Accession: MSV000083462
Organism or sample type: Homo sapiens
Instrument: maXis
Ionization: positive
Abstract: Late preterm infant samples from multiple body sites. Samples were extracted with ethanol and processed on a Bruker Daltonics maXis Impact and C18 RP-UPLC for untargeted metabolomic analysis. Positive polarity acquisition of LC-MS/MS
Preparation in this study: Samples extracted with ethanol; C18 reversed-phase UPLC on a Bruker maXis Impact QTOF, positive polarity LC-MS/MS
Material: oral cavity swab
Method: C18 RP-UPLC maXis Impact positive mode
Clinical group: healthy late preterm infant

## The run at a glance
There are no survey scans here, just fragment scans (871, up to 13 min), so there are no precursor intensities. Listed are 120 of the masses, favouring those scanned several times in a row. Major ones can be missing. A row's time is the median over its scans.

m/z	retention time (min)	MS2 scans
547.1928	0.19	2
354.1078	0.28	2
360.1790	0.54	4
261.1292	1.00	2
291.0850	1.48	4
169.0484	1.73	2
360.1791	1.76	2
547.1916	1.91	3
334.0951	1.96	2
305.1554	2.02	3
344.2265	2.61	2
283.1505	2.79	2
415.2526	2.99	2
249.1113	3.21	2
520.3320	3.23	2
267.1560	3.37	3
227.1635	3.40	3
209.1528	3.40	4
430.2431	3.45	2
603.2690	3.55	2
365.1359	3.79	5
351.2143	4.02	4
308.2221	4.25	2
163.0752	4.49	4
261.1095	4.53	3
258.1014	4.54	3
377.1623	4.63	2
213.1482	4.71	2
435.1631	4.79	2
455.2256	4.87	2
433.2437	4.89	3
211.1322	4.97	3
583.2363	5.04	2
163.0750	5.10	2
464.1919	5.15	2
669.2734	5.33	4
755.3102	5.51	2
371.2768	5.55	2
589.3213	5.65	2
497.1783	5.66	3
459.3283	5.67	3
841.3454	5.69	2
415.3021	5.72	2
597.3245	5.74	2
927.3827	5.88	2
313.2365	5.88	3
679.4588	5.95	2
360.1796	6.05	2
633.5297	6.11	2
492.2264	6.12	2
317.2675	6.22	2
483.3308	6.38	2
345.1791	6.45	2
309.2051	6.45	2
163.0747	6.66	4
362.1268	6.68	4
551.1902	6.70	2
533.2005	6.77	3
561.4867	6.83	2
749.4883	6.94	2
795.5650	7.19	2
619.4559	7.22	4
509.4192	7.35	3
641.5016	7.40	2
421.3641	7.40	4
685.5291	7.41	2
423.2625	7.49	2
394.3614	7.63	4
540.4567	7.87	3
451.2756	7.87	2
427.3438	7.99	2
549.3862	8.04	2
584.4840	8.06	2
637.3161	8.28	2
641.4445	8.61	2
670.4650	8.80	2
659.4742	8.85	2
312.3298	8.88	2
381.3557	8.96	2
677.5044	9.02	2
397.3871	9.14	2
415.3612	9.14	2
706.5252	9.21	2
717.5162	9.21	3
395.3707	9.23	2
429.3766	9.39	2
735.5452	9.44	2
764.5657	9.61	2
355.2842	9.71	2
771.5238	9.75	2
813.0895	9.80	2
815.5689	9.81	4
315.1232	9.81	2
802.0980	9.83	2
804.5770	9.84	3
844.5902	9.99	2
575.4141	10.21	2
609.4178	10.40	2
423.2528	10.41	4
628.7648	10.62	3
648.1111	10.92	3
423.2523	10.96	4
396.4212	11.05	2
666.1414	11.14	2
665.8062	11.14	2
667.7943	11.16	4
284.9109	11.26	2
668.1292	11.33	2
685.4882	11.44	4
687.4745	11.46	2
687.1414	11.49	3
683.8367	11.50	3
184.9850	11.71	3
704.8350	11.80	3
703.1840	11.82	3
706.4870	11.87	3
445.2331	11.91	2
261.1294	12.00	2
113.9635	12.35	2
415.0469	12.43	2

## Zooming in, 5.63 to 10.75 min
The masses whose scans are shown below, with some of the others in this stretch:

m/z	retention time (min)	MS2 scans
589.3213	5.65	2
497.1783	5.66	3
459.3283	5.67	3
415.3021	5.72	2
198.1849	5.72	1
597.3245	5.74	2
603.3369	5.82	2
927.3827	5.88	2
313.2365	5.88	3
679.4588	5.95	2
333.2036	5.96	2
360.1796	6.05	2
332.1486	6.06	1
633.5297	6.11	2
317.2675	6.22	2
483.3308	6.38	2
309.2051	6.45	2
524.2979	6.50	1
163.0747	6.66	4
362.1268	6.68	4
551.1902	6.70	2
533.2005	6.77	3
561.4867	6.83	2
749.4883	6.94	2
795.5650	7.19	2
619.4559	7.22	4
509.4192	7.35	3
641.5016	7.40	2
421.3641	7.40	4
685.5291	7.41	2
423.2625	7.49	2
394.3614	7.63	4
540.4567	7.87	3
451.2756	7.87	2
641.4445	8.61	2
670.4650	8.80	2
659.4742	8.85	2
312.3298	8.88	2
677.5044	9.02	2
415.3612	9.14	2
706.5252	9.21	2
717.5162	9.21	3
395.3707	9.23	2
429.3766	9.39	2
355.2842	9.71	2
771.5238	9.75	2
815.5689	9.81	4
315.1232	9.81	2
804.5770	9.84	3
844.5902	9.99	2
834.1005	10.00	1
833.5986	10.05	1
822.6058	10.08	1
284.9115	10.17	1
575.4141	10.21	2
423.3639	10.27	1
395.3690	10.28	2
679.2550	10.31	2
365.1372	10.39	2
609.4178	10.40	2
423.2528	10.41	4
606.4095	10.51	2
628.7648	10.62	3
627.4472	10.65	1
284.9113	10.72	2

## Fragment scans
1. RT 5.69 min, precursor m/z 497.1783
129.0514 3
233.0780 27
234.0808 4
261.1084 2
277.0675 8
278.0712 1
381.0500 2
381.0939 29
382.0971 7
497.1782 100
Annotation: Ion C25H30NaO9+, likely [M+Na]+ of C25H30O9; structure open. Class: Benzene and substituted derivatives.
Peak assignments:
129.0514 = C4H10NaO3+
233.0780 = C11H14NaO4+
261.1084 = C13H18NaO4+
277.0675 = C12H14NaO6+
381.0939 = C19H18NaO7+
497.1782 = C25H30NaO9+ precursor

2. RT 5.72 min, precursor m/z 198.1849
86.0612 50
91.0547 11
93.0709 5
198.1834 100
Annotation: Ion C12H24NO+, likely [M+H]+ of C12H23NO; structure open.
Ranked candidates for C12H23NO [M+H]+:
27% Azacyclotridecan-2-one, O=C1CCCCCCCCCCCN1
73% something else
Peak assignments:
86.0612 = C4H8NO+
91.0547 = C7H7+
93.0709 = C7H9+
198.1834 = C12H24NO+ precursor

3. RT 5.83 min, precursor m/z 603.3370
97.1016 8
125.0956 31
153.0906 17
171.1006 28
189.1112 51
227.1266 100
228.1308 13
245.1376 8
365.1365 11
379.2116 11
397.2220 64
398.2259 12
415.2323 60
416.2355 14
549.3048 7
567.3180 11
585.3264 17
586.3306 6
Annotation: Best ion formula, uncertain: C30H51O12+.
Peak assignments:
97.1016 = C7H13+
125.0956 = C8H13O+
153.0906 = C9H13O2+
171.1006 = C9H15O3+
189.1112 = C9H17O4+
227.1266 = C12H19O4+
245.1376 = C12H21O5+
379.2116 = C21H31O6+
397.2220 = C21H33O7+
415.2323 = C21H35O8+
549.3048 = C30H45O9+ (loss of 3 H2O)
567.3180 = C30H47O10+ (loss of 2 H2O)
585.3264 = C30H49O11+ (loss of H2O)

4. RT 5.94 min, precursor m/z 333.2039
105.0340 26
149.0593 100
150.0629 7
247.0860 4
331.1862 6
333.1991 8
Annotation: Ion formula C18H30NaO4+; adduct and structure open. This ion alone may not settle the call.
Peak assignments:
105.0340 = C7H5O+
149.0593 = C9H9O2+

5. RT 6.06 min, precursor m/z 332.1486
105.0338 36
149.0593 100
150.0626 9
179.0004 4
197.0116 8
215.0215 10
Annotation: Best structure, with high confidence: Diethylene glycol dibenzoate, O=C(OCCOCCOC(=O)c1ccccc1)c1ccccc1 (C18H18O5, [M+NH4]+). Class: Benzene and substituted derivatives.
Ranked candidates for C18H18O5 [M+NH4]+:
96% Diethylene glycol dibenzoate, O=C(OCCOCCOC(=O)c1ccccc1)c1ccccc1
4% something else
Peak assignments:
105.0338 = C7H5O+ benzoyl
149.0593 = C9H9O2+ (piece *CCOC(=O)c1ccccc1)

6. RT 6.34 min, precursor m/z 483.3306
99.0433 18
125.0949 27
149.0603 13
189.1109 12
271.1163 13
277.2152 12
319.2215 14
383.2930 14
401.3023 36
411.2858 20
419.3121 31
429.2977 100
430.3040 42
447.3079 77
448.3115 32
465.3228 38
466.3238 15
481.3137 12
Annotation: Best ion formula, uncertain: C27H47O7+.
Peak assignments:
99.0433 = C5H7O2+
125.0949 = C8H13O+
149.0603 = C9H9O2+
189.1109 = C9H17O4+
271.1163 = C13H19O6+
277.2152 = C18H29O2+
383.2930 = C26H39O2+
401.3023 = C26H41O3+
411.2858 = C27H39O3+
419.3121 = C26H43O4+ (loss of CH2O2 + H2O)
429.2977 = C27H41O4+ (loss of 3 H2O)
447.3079 = C27H43O5+ (loss of 2 H2O)
465.3228 = C27H45O6+ (loss of H2O)

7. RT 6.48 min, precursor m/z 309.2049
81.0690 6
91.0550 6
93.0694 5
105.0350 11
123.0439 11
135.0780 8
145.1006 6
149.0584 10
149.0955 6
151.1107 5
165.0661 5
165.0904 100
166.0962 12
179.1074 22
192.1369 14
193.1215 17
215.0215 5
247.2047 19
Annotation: Ion formula C18H29O4+; adduct and structure open.
Peak assignments:
81.0690 = C6H9+
91.0550 = C7H7+
93.0694 = C7H9+
123.0439 = C7H7O2+
145.1006 = C11H13+
149.0584 = C9H9O2+
149.0955 = C10H13O+
151.1107 = C10H15O+
165.0904 = C10H13O2+
179.1074 = C11H15O2+
193.1215 = C12H17O2+
247.2047 = C17H27O+ (loss of CH2O3)

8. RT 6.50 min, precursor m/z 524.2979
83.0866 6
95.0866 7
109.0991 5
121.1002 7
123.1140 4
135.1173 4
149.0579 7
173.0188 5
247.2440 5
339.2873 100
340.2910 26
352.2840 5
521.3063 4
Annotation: Ion formula C24H47NO9P+; adduct and structure open. Class: Glycerophospholipids.
Peak assignments:
83.0866 = C6H11+
95.0866 = C7H11+
121.1002 = C9H13+
135.1173 = C10H15+
339.2873 = C21H39O3+
352.2840 = C21H38NO3+

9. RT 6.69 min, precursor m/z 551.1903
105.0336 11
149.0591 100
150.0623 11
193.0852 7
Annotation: Ion formula C30H31O10+; adduct and structure open. Class: Benzene and substituted derivatives.
Peak assignments:
105.0336 = C7H5O+
149.0591 = C9H9O2+
193.0852 = C11H13O3+

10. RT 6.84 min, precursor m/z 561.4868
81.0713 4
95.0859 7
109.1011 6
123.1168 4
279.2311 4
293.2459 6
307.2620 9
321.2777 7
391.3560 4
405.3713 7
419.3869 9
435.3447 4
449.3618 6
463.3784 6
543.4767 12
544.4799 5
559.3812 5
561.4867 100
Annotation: Ion formula C36H65O4+; adduct and structure open. Class: Fatty Acyls.
Peak assignments:
95.0859 = C7H11+
109.1011 = C8H13+
123.1168 = C9H15+
279.2311 = C18H31O2+
293.2459 = C19H33O2+
307.2620 = C20H35O2+
321.2777 = C21H37O2+
391.3560 = C26H47O2+
405.3713 = C27H49O2+
419.3869 = C28H51O2+
435.3447 = C27H47O4+
449.3618 = C28H49O4+
463.3784 = C29H51O4+ (loss of C7H14)
543.4767 = C36H63O3+ (loss of H2O)
561.4867 = C36H65O4+ precursor

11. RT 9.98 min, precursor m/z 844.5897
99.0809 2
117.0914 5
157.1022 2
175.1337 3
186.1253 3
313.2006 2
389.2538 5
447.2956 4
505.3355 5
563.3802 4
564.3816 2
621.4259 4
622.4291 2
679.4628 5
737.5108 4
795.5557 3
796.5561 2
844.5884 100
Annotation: Small ions: 157.1022 C12H13+, 99.0809 C6H11O+.

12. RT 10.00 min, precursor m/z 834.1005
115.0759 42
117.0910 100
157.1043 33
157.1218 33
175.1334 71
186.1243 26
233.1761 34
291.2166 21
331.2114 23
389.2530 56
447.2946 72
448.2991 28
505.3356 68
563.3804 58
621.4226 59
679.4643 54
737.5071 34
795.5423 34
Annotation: Small ions: 115.0759 C6H11O2+.

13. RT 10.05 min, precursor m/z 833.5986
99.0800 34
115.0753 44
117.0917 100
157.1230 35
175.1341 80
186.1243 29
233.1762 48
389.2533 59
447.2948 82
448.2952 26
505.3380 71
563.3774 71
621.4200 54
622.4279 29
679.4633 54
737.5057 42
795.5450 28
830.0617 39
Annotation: Small ions: 157.1230 C9H17O2+, 117.0917 C6H13O2+.

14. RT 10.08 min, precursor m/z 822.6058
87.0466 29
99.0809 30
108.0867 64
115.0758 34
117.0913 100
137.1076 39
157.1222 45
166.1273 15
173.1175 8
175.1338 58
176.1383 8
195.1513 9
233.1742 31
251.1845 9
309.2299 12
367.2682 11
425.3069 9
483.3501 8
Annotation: Small ions: 137.1076 C8H13N2+, 115.0758 C6H11O2+, 99.0809 C6H11O+.

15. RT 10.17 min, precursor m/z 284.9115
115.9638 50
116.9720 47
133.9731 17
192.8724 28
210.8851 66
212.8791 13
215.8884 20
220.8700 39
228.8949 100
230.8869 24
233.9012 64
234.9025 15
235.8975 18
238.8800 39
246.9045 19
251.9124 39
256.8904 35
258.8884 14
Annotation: Likely inorganic or metal-containing ion.

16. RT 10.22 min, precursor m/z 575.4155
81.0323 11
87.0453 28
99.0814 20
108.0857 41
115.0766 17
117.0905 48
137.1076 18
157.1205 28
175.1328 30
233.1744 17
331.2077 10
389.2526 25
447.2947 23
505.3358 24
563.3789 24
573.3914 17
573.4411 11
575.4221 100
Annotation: Small ions: 137.1076 C8H13N2+, 99.0814 C6H11O+.

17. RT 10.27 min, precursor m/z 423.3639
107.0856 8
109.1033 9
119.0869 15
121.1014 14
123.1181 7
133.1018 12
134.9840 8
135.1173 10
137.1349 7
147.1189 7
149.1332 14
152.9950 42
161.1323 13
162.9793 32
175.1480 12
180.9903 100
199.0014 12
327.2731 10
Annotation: Small ions: 161.1323 C12H17+, 149.1332 C11H17+, 135.1173 C10H15+, 133.1018 C10H13+, 121.1014 C9H13+, 107.0856 C8H11+.

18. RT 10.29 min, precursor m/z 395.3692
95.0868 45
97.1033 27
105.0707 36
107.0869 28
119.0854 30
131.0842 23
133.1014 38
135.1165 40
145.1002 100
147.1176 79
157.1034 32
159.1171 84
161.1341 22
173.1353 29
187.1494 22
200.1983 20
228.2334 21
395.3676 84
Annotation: Best ion formula, uncertain: C29H47+. Class: Steroids and steroid derivatives.
Ranked candidates:
19% Ikshusterol, CCC(CCC(C)C1CCC2C3C(O)C=C4CC(O)CCC4(C)C3CCC12C)C(C)C as [M+H-2H2O]+
4% Stigmast-4-ene-3,6-diol, CCC(CCC(C)C1CCC2C3CC(O)C4=CC(O)CCC4(C)C3CCC12C)C(C)C as [M+H-2H2O]+
4% CCC(CCC(C)C1CCC2C3C=CC4=CC=CCC4(C)C3CCC12C)C(C)C as [M+H]+
73% something else
Peak assignments:
105.0707 = C8H9+
119.0854 = C9H11+
131.0842 = C10H11+
133.1014 = C10H13+
135.1165 = C10H15+
145.1002 = C11H13+
147.1176 = C11H15+
159.1171 = C12H15+
187.1494 = C14H19+
395.3676 = C29H47+ precursor

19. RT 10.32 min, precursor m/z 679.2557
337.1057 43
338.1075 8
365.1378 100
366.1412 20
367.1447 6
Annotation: Ranked ion formulas (unconfirmed): C31H44NaO15+ 0.25.

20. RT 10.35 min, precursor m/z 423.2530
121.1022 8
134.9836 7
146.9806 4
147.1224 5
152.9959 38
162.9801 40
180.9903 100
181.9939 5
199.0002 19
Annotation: Ion C20H40O7P+, likely [M+H]+ of C20H39O7P; structure open. This scan alone may not settle the call.
Ranked candidates for C20H39O7P [M+H]+:
26% dibutyl 2-dibutoxyphosphorylbutanedioate, CCCCOC(=O)CC(C(=O)OCCCC)P(=O)(OCCCC)OCCCC
10% (1,4-dioctoxy-1,4-dioxobutan-2-yl)phosphonic acid, CCCCCCCCOC(=O)CC(C(=O)OCCCCCCCC)P(=O)(O)O
64% something else
Peak assignments:
121.1022 = C9H13+
134.9836 = C3H4O4P+
162.9801 = C4H4O5P+
180.9903 = C4H6O6P+
199.0002 = C4H8O7P+

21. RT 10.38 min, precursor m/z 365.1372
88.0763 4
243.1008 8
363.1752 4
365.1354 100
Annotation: Best ion formula, uncertain: C20H22NaO5+. This scan alone may not settle the call.

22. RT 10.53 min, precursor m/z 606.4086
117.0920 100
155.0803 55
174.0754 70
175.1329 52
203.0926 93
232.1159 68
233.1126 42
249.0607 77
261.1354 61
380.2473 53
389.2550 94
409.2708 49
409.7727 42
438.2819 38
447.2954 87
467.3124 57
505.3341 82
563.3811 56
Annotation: Small ions: 117.0920 C6H13O2+.

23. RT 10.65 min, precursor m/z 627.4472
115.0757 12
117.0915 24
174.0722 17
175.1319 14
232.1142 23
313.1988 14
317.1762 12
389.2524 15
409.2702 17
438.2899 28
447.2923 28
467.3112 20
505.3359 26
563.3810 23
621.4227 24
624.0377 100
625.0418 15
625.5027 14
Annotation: Small ions: 117.0915 C6H13O2+.

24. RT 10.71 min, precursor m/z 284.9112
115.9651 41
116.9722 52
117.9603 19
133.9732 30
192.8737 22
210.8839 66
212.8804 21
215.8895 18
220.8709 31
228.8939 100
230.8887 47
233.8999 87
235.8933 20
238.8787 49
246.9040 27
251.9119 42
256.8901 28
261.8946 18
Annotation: Likely inorganic or metal-containing ion.

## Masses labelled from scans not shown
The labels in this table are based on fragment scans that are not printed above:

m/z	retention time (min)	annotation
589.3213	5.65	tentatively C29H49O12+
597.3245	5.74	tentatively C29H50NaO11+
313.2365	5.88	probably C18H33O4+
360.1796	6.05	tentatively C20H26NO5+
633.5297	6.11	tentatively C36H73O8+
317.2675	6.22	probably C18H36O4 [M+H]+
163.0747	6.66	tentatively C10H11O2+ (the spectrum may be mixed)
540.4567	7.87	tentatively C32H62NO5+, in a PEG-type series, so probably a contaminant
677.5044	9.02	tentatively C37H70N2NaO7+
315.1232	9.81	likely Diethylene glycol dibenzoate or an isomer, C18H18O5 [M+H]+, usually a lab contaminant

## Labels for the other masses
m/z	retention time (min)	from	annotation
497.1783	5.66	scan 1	probably C25H30O9 [M+Na]+
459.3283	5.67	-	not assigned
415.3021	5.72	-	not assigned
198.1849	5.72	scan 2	probably C12H23NO [M+H]+
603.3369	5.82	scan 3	tentatively C30H51O12+
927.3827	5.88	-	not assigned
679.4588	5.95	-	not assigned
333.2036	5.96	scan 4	probably C18H30NaO4+
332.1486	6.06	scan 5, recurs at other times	Diethylene glycol dibenzoate, C18H18O5 [M+NH4]+, usually a lab contaminant (perhaps background, or a peak's tail)
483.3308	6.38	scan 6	tentatively C27H47O7+
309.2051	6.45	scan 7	C18H29O4+
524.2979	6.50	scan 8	C24H47NO9P+
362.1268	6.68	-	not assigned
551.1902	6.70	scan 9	C30H31O10+
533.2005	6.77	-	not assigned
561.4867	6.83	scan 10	C36H65O4+
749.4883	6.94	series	probably an ethoxylated polymer, one of a series with steps of C2H4O
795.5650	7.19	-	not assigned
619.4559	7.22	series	probably an ethoxylated polymer, one of a series with steps of C2H4O
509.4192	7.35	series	probably an ethoxylated polymer, one of a series with steps of C2H4O
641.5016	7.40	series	probably an ethoxylated polymer, one of a series with steps of C2H4O
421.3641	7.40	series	probably an ethoxylated polymer, one of a series with steps of C2H4O
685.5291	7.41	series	probably an ethoxylated polymer, one of a series with steps of C2H4O
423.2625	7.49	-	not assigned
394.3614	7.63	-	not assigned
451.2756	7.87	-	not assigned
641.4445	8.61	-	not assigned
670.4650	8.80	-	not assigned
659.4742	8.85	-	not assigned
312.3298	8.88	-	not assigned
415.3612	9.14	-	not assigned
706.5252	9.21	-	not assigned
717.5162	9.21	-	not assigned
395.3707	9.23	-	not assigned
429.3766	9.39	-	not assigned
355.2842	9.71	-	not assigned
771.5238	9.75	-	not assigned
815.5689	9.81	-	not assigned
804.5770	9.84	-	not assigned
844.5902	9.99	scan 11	not assigned
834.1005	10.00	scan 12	not assigned
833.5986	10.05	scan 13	not assigned
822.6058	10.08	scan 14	not assigned
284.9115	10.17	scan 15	probably an inorganic or metal-containing ion
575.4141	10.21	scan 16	not assigned
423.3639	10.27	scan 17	not assigned
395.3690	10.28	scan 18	tentatively C29H47+
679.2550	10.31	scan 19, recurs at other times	not assigned (perhaps background, or a peak's tail)
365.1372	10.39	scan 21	tentatively C20H22NaO5+
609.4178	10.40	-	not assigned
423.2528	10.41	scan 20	probably C20H39O7P [M+H]+
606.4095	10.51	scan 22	not assigned
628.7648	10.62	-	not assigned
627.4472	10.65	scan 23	not assigned
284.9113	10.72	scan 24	probably an inorganic or metal-containing ion